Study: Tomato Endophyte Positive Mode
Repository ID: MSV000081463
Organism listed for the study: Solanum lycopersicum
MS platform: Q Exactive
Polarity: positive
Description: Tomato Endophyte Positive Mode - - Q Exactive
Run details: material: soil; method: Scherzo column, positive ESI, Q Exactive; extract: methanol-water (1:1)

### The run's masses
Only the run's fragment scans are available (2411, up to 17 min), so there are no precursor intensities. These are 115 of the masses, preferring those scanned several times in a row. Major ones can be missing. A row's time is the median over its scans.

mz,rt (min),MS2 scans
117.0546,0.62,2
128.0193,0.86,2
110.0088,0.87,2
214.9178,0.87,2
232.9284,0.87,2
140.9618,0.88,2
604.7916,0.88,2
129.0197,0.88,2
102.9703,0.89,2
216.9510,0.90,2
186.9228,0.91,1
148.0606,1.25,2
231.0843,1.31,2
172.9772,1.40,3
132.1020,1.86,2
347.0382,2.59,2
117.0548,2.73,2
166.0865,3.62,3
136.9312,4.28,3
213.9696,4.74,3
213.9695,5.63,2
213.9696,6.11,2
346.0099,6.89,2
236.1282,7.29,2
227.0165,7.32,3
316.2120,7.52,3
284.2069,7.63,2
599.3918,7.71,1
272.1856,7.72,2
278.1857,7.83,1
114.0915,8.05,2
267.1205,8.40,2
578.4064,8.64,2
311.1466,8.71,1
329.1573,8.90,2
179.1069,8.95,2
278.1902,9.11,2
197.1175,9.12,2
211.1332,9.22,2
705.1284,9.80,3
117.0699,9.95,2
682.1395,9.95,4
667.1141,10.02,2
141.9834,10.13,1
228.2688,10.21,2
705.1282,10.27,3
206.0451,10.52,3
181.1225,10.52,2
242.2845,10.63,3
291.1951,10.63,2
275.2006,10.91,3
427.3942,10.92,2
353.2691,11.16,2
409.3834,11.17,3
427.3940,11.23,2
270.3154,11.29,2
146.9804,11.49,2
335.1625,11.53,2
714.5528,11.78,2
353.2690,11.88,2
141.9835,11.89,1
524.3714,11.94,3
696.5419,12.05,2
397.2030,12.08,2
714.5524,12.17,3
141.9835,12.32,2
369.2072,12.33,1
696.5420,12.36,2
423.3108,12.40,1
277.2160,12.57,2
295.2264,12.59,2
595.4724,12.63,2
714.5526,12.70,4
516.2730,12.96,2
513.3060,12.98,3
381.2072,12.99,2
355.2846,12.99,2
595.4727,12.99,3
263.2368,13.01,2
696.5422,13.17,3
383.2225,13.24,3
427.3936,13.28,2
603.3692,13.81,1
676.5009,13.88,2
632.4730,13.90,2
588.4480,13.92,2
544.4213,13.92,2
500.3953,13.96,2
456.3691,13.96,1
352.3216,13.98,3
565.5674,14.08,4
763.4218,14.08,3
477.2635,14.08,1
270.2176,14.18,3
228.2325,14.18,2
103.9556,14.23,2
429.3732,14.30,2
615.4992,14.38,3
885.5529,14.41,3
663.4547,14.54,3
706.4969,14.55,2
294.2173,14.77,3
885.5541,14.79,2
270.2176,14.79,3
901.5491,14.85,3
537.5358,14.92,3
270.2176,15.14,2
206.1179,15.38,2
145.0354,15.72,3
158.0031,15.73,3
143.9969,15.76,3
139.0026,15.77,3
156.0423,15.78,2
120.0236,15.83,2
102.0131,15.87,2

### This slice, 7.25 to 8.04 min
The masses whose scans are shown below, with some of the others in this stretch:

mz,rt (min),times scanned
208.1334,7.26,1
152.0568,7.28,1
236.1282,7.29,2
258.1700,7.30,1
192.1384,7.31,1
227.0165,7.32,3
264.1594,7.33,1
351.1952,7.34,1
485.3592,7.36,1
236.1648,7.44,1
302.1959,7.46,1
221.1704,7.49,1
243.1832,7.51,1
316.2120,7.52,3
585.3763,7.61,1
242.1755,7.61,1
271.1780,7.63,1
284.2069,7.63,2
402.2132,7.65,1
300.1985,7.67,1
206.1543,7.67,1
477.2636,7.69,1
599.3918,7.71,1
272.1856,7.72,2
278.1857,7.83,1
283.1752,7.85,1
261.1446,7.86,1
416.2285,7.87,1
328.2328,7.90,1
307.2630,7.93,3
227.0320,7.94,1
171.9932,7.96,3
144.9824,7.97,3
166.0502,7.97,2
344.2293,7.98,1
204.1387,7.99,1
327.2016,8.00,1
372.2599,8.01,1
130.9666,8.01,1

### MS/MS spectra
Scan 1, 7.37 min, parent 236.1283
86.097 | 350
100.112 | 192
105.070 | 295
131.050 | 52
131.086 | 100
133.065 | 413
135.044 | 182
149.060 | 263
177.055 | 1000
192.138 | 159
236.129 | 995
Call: The ion is C13H18NO3+. Estimated probability 0.94.
Peak formulas, by exact mass: 86.097 = C5H12N+ (loss of C8H6O3) | 100.112 = C6H14N+ (loss of C7H4O3) | 105.070 = C8H9+ (loss of C5H9NO3) | 131.050 = C9H7O+ (loss of C4H11NO2) | 131.086 = C10H11+ (loss of C3H7NO3) | 133.065 = C9H9O+ (loss of C4H9NO2) | 135.044 = C8H7O2+ (loss of C5H11NO) | 149.060 = C9H9O2+ (loss of C4H9NO) | 177.055 = C10H9O3+ (loss of C3H9N) | 192.138 = C12H18NO+ (loss of CO2) | 236.129 = precursor

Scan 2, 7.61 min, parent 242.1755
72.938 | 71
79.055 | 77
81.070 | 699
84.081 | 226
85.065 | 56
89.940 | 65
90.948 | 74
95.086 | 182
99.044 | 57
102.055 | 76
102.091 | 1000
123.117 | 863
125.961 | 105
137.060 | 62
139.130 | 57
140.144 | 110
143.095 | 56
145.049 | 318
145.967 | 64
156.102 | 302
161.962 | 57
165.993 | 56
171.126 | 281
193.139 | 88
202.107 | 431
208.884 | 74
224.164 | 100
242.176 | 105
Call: Formula candidates: C13H24NO3+ 0.84. Top candidate: [M+H]+ of C13H23NO3. Assuming C13H24NO3+: assigned ions: 224.164 C13H22NO2+, 156.102 C8H14NO2+, 140.144 C9H18N+, 123.117 C9H15+, 102.091 C5H12NO+, 102.055 C4H8NO2+, 99.044 C5H7O2+, 95.086 C7H11+, 85.065 C5H9O+, 84.081 C5H10N+, 81.070 C6H9+, 79.055 C6H7+. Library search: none.

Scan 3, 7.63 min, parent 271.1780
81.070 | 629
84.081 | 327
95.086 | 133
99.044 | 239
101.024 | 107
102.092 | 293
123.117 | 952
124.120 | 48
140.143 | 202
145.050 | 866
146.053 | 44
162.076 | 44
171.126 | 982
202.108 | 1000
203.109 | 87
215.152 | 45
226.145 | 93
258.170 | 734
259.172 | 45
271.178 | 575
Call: Ion formula probably C12H23N4O3+. A better scan would help confirm this. Estimated probability 0.72.
Peak formulas, by exact mass: 81.070 = C6H9+ (loss of C6H14N4O3) | 84.081 = C5H10N+ (loss of C7H13N3O3) | 95.086 = C7H11+ (loss of C5H12N4O3) | 99.044 = C5H7O2+ (loss of C7H16N4O) | 101.024 = C4H5O3+ (loss of C8H18N4) | 102.092 = C5H12NO+ (loss of C7H11N3O2) | 123.117 = C9H15+ (loss of C3H8N4O3) | 140.143 = C9H18N+ (loss of C3H5N3O3) | 271.178 = precursor

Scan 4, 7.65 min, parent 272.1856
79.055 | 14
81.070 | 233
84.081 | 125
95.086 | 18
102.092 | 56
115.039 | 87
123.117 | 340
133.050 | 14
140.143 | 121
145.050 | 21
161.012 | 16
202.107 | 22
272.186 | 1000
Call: Tentatively COC(=O)CCC(=O)OC1CC(C)(C)NC(C)(C)C1 or a related isomer (C14H25NO4, [M+H]+). Estimated probability 0.51.
Chance of each structure for C14H25NO4 [M+H]+: 0.38 COC(=O)CCC(=O)OC1CC(C)(C)NC(C)(C)C1 | 0.37 CC1(C)CC(OC(=O)CCCC(=O)O)CC(C)(C)N1 | 0.25 none of these
Peak formulas, by exact mass: 79.055 = C6H7+ (loss of C8H19NO4) | 81.070 = C6H9+ (loss of C8H17NO4) | 84.081 = C5H10N+ (loss of C9H16O4) | 95.086 = C7H11+ (loss of C7H15NO4) | 102.092 = C5H12NO+ (loss of C9H14O3) | 115.039 = C5H7O3+ (loss of C9H19NO) | 123.117 = C9H15+ (loss of C5H11NO4) | 133.050 = C5H9O4+ (loss of C9H17N) | 140.143 = C9H18N+ (loss of C5H8O4) | 145.050 = C6H9O4+ (loss of C8H17N) | 202.107 = C9H16NO4+ (loss of C5H10) | 272.186 = precursor

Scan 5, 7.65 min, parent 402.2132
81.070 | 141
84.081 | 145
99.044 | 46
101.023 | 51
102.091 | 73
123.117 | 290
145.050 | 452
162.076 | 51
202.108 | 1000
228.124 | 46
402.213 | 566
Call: C19H32NO8+; most likely C19H31NO8 as [M+H]+. No structure assigned. Estimated probability 0.97.
Chance of each structure for C19H31NO8 [M+H]+: 0.22 CC1(C)CC(OC(=O)CCC(=O)O)CC(C)(C)N1CCOC(=O)CCC(=O)O (in silico) | 0.78 none of these
Peak formulas, by exact mass: 81.070 = C6H9+ | 84.081 = C5H10N+ | 99.044 = C5H7O2+ | 101.023 = C4H5O3+ | 102.091 = C5H12NO+ | 123.117 = C9H15+ | 145.050 = C6H9O4+ | 162.076 = C6H12NO4+ | 202.108 = C9H16NO4+ | 228.124 = C11H18NO4+ (loss of C8H14O4) | 402.213 = precursor

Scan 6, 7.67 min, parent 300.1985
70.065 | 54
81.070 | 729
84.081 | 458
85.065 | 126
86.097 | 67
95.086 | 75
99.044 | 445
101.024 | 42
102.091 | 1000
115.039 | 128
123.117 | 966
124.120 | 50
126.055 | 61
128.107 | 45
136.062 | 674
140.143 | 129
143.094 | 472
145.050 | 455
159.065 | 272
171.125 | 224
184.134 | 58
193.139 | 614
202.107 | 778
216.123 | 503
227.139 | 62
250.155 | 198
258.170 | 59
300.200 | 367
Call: Reads as magnesium adduct ion (MgC12H31NO4Na+). Estimated probability 0.56.

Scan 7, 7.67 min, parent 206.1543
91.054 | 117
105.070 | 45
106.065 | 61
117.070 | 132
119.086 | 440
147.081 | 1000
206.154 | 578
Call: The ion is C13H20NO+. Estimated probability 0.99.
Peak formulas, by exact mass: 91.054 = C7H7+ (loss of C6H13NO) | 105.070 = C8H9+ (loss of C5H11NO) | 106.065 = C7H8N+ (loss of C6H12O) | 117.070 = C9H9+ (loss of C4H11NO) | 119.086 = C9H11+ (loss of C4H9NO) | 147.081 = C10H11O+ (loss of C3H9N) | 206.154 = precursor

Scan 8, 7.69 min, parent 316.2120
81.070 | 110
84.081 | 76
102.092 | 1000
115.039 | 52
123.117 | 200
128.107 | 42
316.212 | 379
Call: C16H30NO5+; most likely C16H29NO5 as [M+H]+. No structure assigned. Estimated probability 0.91. Class: Fatty Acyls.
Chance of each structure for C16H29NO5 [M+H]+: 0.11 COC(=O)CCC(=O)OCCN1C(C)(C)CC(O)CC1(C)C | 0.03 CC1(C)CC(OC(=O)CCCC(=O)O)CC(C)(C)N1CCO (in silico) | 0.03 COC(=O)CCC(=O)OC1CC(C)(C)N(CCO)C(C)(C)C1 (in silico) | 0.83 none of these
Peak formulas, by exact mass: 81.070 = C6H9+ | 84.081 = C5H10N+ | 102.092 = C5H12NO+ | 115.039 = C5H7O3+ | 123.117 = C9H15+ (loss of C7H15NO5) | 128.107 = C7H14NO+ (loss of C9H16O4) | 316.212 = precursor

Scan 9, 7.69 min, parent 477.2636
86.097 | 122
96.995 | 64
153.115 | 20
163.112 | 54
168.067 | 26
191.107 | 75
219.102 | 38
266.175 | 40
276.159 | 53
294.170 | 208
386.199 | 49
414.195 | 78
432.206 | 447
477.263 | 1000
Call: Neutral losses: C2H7N to 432.206, C3H9NO2 to 386.199. Fragments with one fitting formula: 163.112 C11H15O+, 86.097 C5H12N+. Possible markers: 86.097 (leucine or isoleucine immonium). Formula: undetermined. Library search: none.

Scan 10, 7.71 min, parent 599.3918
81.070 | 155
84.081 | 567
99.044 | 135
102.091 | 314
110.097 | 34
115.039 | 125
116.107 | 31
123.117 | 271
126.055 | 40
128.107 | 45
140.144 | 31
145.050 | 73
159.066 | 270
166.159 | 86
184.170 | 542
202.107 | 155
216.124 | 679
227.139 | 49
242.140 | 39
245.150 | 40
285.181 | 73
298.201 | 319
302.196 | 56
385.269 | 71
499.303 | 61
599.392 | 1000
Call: Ion formula probably C31H55N2O9+. Estimated probability 0.67.
Peak formulas, by exact mass: 81.070 = C6H9+ | 84.081 = C5H10N+ | 99.044 = C5H7O2+ | 102.091 = C5H12NO+ | 110.097 = C7H12N+ | 115.039 = C5H7O3+ | 116.107 = C6H14NO+ | 123.117 = C9H15+ | 126.055 = C6H8NO2+ | 128.107 = C7H14NO+ | 140.144 = C9H18N+ | 145.050 = C6H9O4+ | 159.066 = C7H11O4+ | 166.159 = C11H20N+ | 184.170 = C11H22NO+ | 202.107 = C9H16NO4+ | 216.124 = C10H18NO4+ | 227.139 = C11H19N2O3+ | 242.140 = C12H20NO4+ | 245.150 = C11H21N2O4+ | 285.181 = C14H25N2O4+ | 298.201 = C16H28NO4+ | 302.196 = C15H28NO5+ | 385.269 = C20H37N2O5+ | 499.303 = C25H43N2O8+ (loss of C6H12O) | 599.392 = precursor

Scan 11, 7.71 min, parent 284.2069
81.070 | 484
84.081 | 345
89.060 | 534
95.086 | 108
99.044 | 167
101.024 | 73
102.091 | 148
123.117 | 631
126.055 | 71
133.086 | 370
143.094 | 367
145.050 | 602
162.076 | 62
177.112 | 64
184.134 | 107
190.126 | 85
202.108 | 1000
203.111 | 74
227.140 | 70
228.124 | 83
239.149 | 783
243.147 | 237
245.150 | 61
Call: The ion is C12H30NO6+. Estimated probability 0.96. Class: Organooxygen compounds. A better scan would help confirm this.
Peak formulas, by exact mass: 81.070 = C6H9+ | 89.060 = C4H9O2+ | 95.086 = C7H11+ | 99.044 = C5H7O2+ | 101.024 = C4H5O3+ | 123.117 = C9H15+ | 133.086 = C6H13O3+ | 145.050 = C6H9O4+ | 184.134 = C10H18NO2+ | 239.149 = C10H23O6+ (loss of C2H7N)

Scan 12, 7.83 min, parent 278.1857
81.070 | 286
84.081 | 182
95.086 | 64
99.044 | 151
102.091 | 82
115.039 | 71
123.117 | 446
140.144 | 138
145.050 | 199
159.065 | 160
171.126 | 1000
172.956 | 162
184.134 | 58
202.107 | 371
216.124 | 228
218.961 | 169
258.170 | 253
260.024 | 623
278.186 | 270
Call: Fragments with one fitting formula: 140.144 C9H18N+, 123.117 C9H15+, 95.086 C7H11+, 84.081 C5H10N+, 81.070 C6H9+. Possible markers: 84.081 (lysine or pipecolate immonium). Formula: undetermined. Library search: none.

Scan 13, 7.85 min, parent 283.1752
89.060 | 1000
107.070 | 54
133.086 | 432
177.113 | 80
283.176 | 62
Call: [M+H]+, C12H26O7, OCCOCCOCCOCCOCCOCCO, Hexaethylene glycol [level 2].
Peak formulas, by exact mass: 89.060 = C4H9O2+ (piece *CCOCCO) | 133.086 = C6H13O3+ (piece *CCOCCOCCO) | 177.113 = C8H17O4+ (piece *CCOCCOCCOCCO) | 283.176 = precursor

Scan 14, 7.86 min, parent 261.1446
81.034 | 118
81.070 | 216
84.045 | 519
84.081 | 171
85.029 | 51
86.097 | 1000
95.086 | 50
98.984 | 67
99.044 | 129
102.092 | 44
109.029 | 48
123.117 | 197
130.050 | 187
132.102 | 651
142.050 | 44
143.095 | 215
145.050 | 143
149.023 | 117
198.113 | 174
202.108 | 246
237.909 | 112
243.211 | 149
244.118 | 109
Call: [M+H]+ of C11H20N2O5; probably gamma-Glutamylleucine, CC(C)CC(NC(=O)CCC(N)C(=O)O)C(=O)O or a near isomer. Estimated probability 0.75. Class: Carboxylic acids and derivatives.
Chance of each structure for C11H20N2O5 [M+H]+: 0.50 gamma-Glutamylleucine, CC(C)CC(NC(=O)CCC(N)C(=O)O)C(=O)O | 0.14 gamma-Glu-Ile, CCC(C)C(NC(=O)CCC(N)C(=O)O)C(=O)O | 0.05 2-[[(4S)-4-amino-4-carboxybutanoyl]amino]hexanoic acid, CCCCC(NC(=O)CCC(N)C(=O)O)C(=O)O | 0.31 none of these
Peak formulas, by exact mass: 81.034 = C5H5O+ (loss of C6H16N2O4) | 81.070 = C6H9+ (loss of C5H12N2O5) | 84.045 = C4H6NO+ (loss of C7H15NO4) | 84.081 = C5H10N+ (loss of C6H11NO5) | 85.029 = C4H5O2+ (loss of C7H16N2O3) | 86.097 = C5H12N+ (loss of C6H9NO5) | 95.086 = C7H11+ (loss of C4H10N2O5) | 99.044 = C5H7O2+ (loss of C6H14N2O3) | 102.092 = C5H12NO+ (loss of C6H9NO4) | 109.029 = C6H5O2+ | 123.117 = C9H15+ (loss of C2H6N2O5) | 130.050 = C5H8NO3+ (loss of C6H13NO2) | 132.102 = C6H14NO2+ (loss of C5H7NO3) | 142.050 = C6H8NO3+ (loss of C5H13NO2) | 145.050 = C6H9O4+ (loss of C5H12N2O) | 198.113 = C10H16NO3+ (loss of CH5NO2) | 202.108 = C9H16NO4+ (loss of C2H5NO) | 244.118 = C11H18NO5+ (loss of NH3)

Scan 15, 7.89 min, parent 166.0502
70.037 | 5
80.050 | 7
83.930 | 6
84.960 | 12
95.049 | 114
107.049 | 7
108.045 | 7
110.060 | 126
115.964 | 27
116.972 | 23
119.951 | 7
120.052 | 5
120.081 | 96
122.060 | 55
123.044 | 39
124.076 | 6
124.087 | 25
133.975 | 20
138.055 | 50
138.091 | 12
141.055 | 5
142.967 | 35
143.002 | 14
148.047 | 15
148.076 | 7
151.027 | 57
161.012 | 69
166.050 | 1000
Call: Tentatively Coixol, COc1ccc2nc(O)oc2c1 or a related isomer (C8H7NO3, [M+H]+). Estimated probability 0.56.
Chance of each structure for C8H7NO3 [M+H]+: 0.27 Coixol, COc1ccc2nc(O)oc2c1 | 0.12 5-methoxy-3H-1,3-benzoxazol-2-one, COc1ccc2oc(=O)[nH]c2c1 | 0.61 none of these
Peak formulas, by exact mass: 80.050 = C5H6N+ (loss of C3H2O3) | 95.049 = C6H7O+ (loss of C2HNO2) | 107.049 = C7H7O+ (loss of CHNO2) | 108.045 = C6H6NO+ (loss of C2H2O2) | 110.060 = C6H8NO+ (loss of C2O2) | 122.060 = C7H8NO+ (loss of CO2) | 123.044 = C7H7O2+ (loss of HNCO) | 138.055 = C7H8NO2+ (loss of CO) | 151.027 = C7H5NO3+• | 166.050 = precursor

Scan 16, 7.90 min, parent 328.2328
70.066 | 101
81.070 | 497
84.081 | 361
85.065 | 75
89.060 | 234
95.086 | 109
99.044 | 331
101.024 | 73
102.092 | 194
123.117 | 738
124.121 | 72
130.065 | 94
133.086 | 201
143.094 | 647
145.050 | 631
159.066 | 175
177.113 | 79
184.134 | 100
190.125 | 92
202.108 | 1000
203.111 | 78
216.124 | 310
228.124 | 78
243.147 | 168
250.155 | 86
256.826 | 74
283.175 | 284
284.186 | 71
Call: Ion formula probably C14H34NO7+. Estimated probability 0.88. Class: Organooxygen compounds. A better scan would help confirm this.
Peak formulas, by exact mass: 81.070 = C6H9+ | 85.065 = C5H9O+ | 89.060 = C4H9O2+ | 95.086 = C7H11+ | 99.044 = C5H7O2+ | 101.024 = C4H5O3+ | 123.117 = C9H15+ | 133.086 = C6H13O3+ | 145.050 = C6H9O4+ | 159.066 = C7H11O4+ | 177.113 = C8H17O4+ | 283.175 = C12H27O7+ (loss of C2H7N)

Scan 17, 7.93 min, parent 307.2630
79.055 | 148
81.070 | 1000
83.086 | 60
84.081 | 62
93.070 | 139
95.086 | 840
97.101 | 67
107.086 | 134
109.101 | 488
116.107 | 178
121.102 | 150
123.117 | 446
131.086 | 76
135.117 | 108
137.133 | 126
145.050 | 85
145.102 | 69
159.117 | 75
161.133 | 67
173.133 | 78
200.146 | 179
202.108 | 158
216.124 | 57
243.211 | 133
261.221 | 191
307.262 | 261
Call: C20H35O2+; most likely C20H34O2 as [M+H]+. No structure assigned. Estimated probability 0.96. Class: Fatty Acyls.
Peak formulas, by exact mass: 79.055 = C6H7+ | 81.070 = C6H9+ | 83.086 = C6H11+ | 93.070 = C7H9+ | 95.086 = C7H11+ | 97.101 = C7H13+ | 107.086 = C8H11+ | 109.101 = C8H13+ (loss of C12H22O2) | 121.102 = C9H13+ (loss of C11H22O2) | 123.117 = C9H15+ (loss of C11H20O2) | 131.086 = C10H11+ | 135.117 = C10H15+ (loss of C10H20O2) | 137.133 = C10H17+ (loss of C10H18O2) | 145.102 = C11H13+ | 159.117 = C12H15+ | 161.133 = C12H17+ (loss of C8H18O2) | 243.211 = C18H27+ | 261.221 = C18H29O+ (loss of C2H6O) | 307.262 = precursor

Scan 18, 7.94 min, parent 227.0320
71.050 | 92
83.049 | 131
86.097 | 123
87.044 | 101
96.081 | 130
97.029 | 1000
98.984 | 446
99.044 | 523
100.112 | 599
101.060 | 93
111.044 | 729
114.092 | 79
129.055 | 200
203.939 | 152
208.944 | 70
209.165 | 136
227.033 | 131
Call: Neutral losses: H3PO4 to 129.055. Fragments with one fitting formula: 101.060 C5H9O2+, 87.044 C4H7O2+, 83.049 C5H7O+, 71.050 C4H7O+. Formula: undetermined. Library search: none.

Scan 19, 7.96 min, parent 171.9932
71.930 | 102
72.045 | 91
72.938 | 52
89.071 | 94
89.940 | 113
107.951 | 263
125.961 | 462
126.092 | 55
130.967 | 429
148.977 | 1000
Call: Reads as iron adduct ion (FeC4H8N2O2+). Estimated probability 0.90.

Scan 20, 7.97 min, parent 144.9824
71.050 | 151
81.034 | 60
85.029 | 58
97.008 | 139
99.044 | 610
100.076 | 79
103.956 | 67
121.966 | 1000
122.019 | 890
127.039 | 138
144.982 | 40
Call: Formula: undetermined. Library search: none.

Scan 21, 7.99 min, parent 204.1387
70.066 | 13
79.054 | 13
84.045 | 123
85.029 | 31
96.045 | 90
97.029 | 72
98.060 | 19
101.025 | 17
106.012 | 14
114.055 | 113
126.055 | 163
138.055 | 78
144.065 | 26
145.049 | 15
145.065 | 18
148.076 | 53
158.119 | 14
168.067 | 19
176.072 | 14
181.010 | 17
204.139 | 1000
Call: Ion formula probably C13H18NO+. Possibly formed in the source.

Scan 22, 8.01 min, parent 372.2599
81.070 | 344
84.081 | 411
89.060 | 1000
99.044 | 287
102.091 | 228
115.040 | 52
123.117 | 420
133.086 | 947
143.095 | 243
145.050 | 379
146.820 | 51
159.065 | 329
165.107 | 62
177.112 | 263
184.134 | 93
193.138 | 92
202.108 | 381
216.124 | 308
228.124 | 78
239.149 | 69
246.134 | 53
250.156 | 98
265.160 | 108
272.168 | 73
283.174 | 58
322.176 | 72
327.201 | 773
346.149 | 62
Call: The ion is C16H38NO8+. A better scan would help confirm this. Estimated probability 0.92.
Peak formulas, by exact mass: 81.070 = C6H9+ | 89.060 = C4H9O2+ | 99.044 = C5H7O2+ | 115.040 = C5H7O3+ | 123.117 = C9H15+ | 133.086 = C6H13O3+ | 145.050 = C6H9O4+ | 159.065 = C7H11O4+ | 177.112 = C8H17O4+ | 184.134 = C10H18NO2+ | 202.108 = C9H16NO4+ | 239.149 = C10H23O6+ (loss of C6H15NO2) | 283.174 = C12H27O7+ (loss of C4H11NO) | 327.201 = C14H31O8+ (loss of C2H7N)

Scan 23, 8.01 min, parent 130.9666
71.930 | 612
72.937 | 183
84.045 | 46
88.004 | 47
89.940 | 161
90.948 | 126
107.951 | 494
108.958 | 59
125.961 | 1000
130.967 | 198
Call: Likely inorganic or metal-containing ion. Estimated probability 0.80.

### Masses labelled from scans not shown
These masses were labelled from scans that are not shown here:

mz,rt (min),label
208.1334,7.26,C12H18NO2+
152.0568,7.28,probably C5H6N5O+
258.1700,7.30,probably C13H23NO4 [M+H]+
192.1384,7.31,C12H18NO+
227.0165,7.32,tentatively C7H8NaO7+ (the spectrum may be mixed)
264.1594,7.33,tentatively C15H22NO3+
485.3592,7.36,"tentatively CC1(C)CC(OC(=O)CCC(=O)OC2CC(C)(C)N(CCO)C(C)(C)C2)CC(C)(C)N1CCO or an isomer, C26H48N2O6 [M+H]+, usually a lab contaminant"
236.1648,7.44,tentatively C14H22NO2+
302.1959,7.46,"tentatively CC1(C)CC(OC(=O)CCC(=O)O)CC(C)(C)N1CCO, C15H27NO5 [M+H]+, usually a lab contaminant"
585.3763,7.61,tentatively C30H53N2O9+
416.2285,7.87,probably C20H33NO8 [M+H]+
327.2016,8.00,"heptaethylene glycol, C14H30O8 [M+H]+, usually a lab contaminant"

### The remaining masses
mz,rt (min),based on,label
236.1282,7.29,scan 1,C13H18NO3+
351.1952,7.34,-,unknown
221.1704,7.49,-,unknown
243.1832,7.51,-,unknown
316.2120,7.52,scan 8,probably C16H29NO5 [M+H]+
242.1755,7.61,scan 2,unknown
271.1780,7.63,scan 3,tentatively C12H23N4O3+
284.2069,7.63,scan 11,probably C12H30NO6+
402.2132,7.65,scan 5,probably C19H31NO8 [M+H]+
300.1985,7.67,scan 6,probably a magnesium adduct ion
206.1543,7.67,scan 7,C13H20NO+
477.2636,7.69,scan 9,unknown
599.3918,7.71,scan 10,tentatively C31H55N2O9+
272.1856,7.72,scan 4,"tentatively COC(=O)CCC(=O)OC1CC(C)(C)NC(C)(C)C1 or an isomer, C14H25NO4 [M+H]+, usually a lab contaminant"
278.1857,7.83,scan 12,unknown
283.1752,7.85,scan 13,"putatively Hexaethylene glycol, C12H26O7 [M+H]+, usually a lab contaminant"
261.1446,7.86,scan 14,"likely gamma-Glutamylleucine or an isomer, C11H20N2O5 [M+H]+"
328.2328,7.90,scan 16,tentatively C14H34NO7+
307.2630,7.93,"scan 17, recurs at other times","probably C20H34O2 [M+H]+ (perhaps background, or a peak's tail)"
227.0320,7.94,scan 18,unknown
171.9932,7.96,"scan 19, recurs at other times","probably an iron adduct ion (perhaps background, or a peak's tail)"
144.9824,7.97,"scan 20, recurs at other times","unknown (perhaps background, or a peak's tail)"
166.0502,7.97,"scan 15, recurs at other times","tentatively Coixol or an isomer, C8H7NO3 [M+H]+ (perhaps background, or a peak's tail)"
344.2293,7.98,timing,"probably [M+NH4]+ of the molecule that gives 327.2016 (heptaethylene glycol), usually a lab contaminant"
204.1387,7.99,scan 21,tentatively C13H18NO+
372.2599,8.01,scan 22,probably C16H38NO8+
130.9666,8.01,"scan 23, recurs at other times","probably an inorganic or metal-containing ion (perhaps background, or a peak's tail)"

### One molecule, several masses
- At 8.00 min, 2 masses probably come from one molecule, heptaethylene glycol (C14H30O8), usually a lab contaminant: 327.2016 [M+H]+ and 344.2293 [M+NH4]+.